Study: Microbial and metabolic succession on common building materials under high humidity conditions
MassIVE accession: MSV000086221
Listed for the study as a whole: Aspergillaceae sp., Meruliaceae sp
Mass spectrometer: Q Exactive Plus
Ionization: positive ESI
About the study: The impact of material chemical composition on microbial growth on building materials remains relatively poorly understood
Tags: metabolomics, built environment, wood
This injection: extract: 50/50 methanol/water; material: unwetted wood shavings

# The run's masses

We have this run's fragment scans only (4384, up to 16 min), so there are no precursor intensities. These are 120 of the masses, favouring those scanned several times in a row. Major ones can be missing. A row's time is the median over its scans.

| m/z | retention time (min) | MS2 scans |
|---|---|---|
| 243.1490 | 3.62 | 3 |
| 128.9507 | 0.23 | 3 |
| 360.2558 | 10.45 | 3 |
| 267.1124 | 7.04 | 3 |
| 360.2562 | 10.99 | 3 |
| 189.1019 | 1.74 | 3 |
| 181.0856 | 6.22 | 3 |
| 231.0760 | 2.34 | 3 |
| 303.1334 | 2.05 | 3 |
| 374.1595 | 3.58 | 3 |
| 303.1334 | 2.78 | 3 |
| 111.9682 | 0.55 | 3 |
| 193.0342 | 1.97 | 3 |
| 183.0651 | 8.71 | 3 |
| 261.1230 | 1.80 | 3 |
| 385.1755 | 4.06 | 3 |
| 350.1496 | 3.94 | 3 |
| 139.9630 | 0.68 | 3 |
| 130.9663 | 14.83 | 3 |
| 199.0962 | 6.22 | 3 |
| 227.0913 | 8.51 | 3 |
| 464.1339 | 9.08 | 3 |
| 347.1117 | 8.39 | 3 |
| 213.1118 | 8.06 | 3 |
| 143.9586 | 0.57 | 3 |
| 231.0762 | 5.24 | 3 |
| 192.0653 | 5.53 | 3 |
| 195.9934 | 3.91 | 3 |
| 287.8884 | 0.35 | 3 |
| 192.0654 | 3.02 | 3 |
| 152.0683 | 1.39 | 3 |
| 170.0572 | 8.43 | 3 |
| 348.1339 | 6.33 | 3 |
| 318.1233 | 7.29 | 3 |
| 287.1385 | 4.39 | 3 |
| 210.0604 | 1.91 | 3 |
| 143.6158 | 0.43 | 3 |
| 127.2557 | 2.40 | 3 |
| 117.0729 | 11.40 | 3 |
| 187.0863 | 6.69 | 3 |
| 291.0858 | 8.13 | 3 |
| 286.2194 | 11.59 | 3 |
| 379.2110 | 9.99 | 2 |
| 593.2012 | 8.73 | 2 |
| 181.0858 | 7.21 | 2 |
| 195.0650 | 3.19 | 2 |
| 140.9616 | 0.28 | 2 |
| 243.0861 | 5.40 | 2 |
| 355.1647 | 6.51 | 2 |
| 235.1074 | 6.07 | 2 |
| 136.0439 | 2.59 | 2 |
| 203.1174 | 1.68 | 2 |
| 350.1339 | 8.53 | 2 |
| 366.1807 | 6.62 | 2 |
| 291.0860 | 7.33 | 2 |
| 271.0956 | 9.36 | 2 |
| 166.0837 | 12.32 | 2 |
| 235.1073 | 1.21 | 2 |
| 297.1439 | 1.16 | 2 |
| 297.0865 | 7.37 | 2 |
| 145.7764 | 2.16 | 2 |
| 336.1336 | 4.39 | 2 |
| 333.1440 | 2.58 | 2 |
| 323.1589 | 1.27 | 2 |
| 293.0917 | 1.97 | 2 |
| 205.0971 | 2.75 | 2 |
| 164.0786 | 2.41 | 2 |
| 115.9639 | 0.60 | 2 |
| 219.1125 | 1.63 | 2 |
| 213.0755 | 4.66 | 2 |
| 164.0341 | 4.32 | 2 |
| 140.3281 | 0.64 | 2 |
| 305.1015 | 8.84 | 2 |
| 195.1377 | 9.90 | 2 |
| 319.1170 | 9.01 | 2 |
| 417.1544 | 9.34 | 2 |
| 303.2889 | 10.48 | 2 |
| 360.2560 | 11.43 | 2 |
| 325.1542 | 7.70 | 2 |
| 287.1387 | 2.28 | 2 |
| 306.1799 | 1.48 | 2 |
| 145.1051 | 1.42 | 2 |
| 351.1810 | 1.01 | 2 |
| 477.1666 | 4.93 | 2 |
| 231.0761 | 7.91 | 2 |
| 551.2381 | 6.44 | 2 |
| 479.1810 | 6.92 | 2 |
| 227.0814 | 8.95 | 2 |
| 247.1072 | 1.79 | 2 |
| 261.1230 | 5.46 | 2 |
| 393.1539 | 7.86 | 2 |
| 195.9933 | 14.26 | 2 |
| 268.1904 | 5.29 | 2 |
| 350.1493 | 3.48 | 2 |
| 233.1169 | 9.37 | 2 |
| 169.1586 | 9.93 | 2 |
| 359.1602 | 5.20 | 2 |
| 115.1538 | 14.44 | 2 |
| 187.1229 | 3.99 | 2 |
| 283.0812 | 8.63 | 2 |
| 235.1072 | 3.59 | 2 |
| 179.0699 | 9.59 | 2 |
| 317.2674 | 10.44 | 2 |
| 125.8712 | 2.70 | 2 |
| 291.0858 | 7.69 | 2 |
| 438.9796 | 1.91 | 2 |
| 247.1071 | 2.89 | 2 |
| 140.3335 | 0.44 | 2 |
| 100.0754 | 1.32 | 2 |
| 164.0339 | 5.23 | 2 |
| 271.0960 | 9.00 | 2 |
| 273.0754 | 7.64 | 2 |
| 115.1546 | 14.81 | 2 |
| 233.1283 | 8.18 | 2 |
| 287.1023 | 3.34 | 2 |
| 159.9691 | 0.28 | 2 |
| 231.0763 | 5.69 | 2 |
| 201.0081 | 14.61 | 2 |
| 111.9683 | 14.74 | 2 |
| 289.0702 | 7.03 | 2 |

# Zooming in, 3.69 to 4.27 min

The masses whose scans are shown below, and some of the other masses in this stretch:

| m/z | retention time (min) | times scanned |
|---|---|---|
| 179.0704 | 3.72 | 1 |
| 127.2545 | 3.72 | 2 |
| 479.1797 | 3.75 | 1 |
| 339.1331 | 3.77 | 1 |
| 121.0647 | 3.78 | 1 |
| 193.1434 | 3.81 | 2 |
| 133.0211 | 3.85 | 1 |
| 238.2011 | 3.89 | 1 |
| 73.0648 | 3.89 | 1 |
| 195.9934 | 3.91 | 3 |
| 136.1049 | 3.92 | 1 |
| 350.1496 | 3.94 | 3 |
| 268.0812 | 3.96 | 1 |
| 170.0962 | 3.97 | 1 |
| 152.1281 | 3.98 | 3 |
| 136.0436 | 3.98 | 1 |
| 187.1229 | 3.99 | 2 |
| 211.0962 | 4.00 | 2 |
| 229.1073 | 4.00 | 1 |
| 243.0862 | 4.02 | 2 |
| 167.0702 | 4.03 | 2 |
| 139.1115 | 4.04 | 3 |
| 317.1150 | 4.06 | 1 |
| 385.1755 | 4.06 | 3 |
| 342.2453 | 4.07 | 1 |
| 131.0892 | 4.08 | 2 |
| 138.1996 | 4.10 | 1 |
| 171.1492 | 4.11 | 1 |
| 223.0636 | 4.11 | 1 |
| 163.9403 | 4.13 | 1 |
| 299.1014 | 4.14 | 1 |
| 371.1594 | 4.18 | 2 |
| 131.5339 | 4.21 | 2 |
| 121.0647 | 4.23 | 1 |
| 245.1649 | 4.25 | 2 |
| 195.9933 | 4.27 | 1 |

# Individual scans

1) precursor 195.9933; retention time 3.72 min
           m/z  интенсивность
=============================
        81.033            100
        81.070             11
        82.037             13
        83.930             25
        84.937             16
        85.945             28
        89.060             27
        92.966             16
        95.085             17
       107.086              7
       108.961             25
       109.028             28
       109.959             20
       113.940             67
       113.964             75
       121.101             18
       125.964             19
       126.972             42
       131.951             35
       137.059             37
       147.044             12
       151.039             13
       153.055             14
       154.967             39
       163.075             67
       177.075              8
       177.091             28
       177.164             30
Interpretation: Unknown.

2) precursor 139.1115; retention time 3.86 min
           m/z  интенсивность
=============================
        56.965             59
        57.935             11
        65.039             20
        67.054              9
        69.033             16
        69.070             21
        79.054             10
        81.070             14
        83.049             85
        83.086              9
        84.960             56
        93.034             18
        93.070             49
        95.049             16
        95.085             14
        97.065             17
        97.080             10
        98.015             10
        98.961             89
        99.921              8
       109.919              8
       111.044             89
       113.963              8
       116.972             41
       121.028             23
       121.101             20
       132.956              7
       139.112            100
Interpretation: The ion is C9H15O+.

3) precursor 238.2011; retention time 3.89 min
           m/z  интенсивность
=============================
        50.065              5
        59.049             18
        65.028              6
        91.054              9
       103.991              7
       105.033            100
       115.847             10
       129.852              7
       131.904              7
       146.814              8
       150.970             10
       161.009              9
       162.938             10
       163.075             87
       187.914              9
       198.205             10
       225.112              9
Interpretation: Not annotated.

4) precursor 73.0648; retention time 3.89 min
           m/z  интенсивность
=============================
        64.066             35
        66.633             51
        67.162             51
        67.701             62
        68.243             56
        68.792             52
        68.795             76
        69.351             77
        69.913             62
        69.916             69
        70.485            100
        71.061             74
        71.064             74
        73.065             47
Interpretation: Best ion formula, uncertain: C4H9O+.

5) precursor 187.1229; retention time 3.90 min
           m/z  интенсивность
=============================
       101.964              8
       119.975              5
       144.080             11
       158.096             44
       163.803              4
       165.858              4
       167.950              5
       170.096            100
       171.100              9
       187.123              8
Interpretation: Likely formula C12H14N2 ([M+H]+, ion C12H15N2+).

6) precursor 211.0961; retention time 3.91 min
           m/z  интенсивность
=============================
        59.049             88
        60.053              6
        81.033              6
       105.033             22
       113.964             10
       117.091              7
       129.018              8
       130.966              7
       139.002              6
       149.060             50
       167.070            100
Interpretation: Likely formula C11H14O4 ([M+H]+, ion C11H15O4+).

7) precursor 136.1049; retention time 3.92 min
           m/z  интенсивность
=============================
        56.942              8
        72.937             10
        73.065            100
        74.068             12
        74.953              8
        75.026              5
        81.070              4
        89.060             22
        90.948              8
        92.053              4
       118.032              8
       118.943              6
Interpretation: Likely 2-(2-Ethoxyethoxy)ethanol, CCOCCOCCO (C6H14O3, [M+H]+). The selected precursor is its M+1 isotope peak.

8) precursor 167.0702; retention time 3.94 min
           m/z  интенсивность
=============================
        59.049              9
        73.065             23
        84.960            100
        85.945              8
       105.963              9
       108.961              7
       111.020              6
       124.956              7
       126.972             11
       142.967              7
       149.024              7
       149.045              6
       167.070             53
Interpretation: Likely formula C9H10O3 ([M+H]+, ion C9H11O3+). Some main peaks are unassigned, so the spectrum may be mixed.

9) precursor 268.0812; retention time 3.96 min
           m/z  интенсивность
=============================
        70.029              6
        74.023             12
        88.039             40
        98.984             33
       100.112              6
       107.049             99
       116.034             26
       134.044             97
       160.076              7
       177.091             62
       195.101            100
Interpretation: Likely formula C12H13NO6 ([M+H]+, ion C12H14NO6+).
Possible structures for C12H13NO6 [M+H]+ (probability): 0.16 2-[[2-(4-hydroxyphenyl)acetyl]amino]butanedioic acid, O=C(O)CC(NC(=O)Cc1ccc(O)cc1)C(=O)O (in silico); 0.84 something else

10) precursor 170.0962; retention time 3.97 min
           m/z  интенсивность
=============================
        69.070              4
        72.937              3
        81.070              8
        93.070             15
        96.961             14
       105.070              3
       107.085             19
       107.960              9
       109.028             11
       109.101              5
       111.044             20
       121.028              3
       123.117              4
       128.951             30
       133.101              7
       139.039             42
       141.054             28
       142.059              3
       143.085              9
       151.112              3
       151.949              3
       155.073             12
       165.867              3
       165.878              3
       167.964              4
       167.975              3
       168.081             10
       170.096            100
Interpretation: Elutes with scan 5, and together they fit one molecule, C12H14N2, as [M+H]+ there and [M+H-NH3]+ here. So this ion is probably C12H12N+.

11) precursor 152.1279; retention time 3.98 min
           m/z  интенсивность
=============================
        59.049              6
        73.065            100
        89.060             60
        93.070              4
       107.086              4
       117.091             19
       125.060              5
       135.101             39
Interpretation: Tentatively 2-(2-Ethoxyethoxy)ethanol, CCOCCOCCO (C6H14O3, [M+NH4]+).
Possible structures for C6H14O3 [M+NH4]+ (probability): 0.54 2-(2-Ethoxyethoxy)ethanol, CCOCCOCCO; 0.46 something else

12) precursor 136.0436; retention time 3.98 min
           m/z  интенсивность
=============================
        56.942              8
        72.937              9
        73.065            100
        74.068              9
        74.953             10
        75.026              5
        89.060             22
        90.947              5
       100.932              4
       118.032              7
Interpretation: By mass alone: 89.060 C4H9O2+, 73.065 C4H9O+.

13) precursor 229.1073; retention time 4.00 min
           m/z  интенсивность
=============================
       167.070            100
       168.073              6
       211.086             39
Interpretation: Best ion formula, uncertain: C11H17O5+. Another ion of the same compound would help confirm this.

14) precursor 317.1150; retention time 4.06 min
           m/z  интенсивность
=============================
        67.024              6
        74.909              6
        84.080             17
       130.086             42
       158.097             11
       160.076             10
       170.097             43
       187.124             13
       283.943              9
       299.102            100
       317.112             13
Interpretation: By mass alone: 170.097 C12H12N+, 130.086 C6H12NO2+, 84.080 C5H10N+.

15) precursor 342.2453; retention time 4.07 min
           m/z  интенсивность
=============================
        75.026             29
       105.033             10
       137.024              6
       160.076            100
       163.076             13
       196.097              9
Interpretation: Formula candidates: C19H36NO2S+, score 0.87. Top candidate: [M+H]+ of C19H35NO2S.

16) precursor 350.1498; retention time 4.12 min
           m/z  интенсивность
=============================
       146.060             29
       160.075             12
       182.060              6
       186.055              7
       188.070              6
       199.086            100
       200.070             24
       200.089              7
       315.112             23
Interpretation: Likely formula C20H19N3O3 ([M+H]+, ion C20H20N3O3+). Class: Indoles and derivatives.

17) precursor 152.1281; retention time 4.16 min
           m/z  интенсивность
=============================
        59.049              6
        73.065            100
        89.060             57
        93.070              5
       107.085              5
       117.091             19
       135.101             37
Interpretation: Tentatively 2-(2-Ethoxyethoxy)ethanol, CCOCCOCCO (C6H14O3, [M+NH4]+).
Possible structures for C6H14O3 [M+NH4]+ (probability): 0.54 2-(2-Ethoxyethoxy)ethanol, CCOCCOCCO; 0.46 something else

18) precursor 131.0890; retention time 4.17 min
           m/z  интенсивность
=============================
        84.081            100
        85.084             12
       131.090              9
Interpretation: Best ion formula, uncertain: C6H12NO2+. The selected precursor is its M+1 isotope peak.

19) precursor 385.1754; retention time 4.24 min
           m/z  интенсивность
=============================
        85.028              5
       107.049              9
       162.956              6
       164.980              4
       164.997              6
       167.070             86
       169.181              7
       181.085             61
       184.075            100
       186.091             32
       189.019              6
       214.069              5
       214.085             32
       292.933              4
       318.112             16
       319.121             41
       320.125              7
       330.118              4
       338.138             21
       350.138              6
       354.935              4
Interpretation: Formula candidates: C21H25N2O5+, score 0.73. Top candidate: [M+H]+ of C21H24N2O5. By mass alone: 107.049 C7H7O+.

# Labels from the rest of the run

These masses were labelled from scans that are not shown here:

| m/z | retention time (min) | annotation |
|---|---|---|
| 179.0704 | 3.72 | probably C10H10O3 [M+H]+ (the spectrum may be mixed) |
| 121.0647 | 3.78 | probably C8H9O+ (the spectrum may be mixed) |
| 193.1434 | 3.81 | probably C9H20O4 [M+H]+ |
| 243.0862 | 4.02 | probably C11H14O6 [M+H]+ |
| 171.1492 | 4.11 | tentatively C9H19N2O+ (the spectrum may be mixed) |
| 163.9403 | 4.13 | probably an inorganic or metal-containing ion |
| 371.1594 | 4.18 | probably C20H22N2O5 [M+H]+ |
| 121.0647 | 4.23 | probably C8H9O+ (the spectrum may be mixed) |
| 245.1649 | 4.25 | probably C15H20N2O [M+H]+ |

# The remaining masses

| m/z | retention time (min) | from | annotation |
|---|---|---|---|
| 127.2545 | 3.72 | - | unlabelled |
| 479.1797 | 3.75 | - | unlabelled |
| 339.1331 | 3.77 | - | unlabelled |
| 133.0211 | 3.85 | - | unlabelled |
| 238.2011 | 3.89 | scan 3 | unlabelled |
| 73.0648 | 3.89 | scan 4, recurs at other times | tentatively C4H9O+ (perhaps background, or a peak's tail) |
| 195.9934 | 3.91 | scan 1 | unlabelled |
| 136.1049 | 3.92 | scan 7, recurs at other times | perhaps an isotope peak of C6H15O3+ (perhaps background, or a peak's tail) |
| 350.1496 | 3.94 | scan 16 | probably C20H19N3O3 [M+H]+ |
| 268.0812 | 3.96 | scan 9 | probably C12H13NO6 [M+H]+ |
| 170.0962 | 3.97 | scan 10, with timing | probably [M+H-NH3]+ of the molecule that gives 187.1229 (C12H14N2) |
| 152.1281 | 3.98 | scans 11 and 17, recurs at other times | tentatively 2-(2-Ethoxyethoxy)ethanol, C6H14O3 [M+NH4]+, usually a lab contaminant (perhaps background, or a peak's tail) |
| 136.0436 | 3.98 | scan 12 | unlabelled |
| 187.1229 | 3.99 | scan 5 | probably C12H14N2 [M+H]+ |
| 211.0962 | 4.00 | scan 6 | probably C11H14O4 [M+H]+ |
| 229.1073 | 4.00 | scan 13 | tentatively C11H17O5+ |
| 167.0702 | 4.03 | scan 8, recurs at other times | probably C9H10O3 [M+H]+ (the spectrum may be mixed) (perhaps background, or a peak's tail) |
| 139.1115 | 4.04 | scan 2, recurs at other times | probably C9H15O+ (perhaps background, or a peak's tail) |
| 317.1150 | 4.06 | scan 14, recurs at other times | unlabelled (perhaps background, or a peak's tail) |
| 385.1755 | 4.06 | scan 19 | unlabelled |
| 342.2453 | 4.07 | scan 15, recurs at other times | unlabelled (perhaps background, or a peak's tail) |
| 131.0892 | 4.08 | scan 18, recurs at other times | perhaps an isotope peak of C6H12NO2+ (perhaps background, or a peak's tail) |
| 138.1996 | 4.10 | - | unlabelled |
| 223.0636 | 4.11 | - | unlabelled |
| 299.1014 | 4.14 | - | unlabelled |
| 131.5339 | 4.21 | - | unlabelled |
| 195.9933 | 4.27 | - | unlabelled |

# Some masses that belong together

- At 3.99 min, 2 masses probably come from one molecule, C12H14N2: 187.1229 [M+H]+ and 170.0962 [M+H-NH3]+.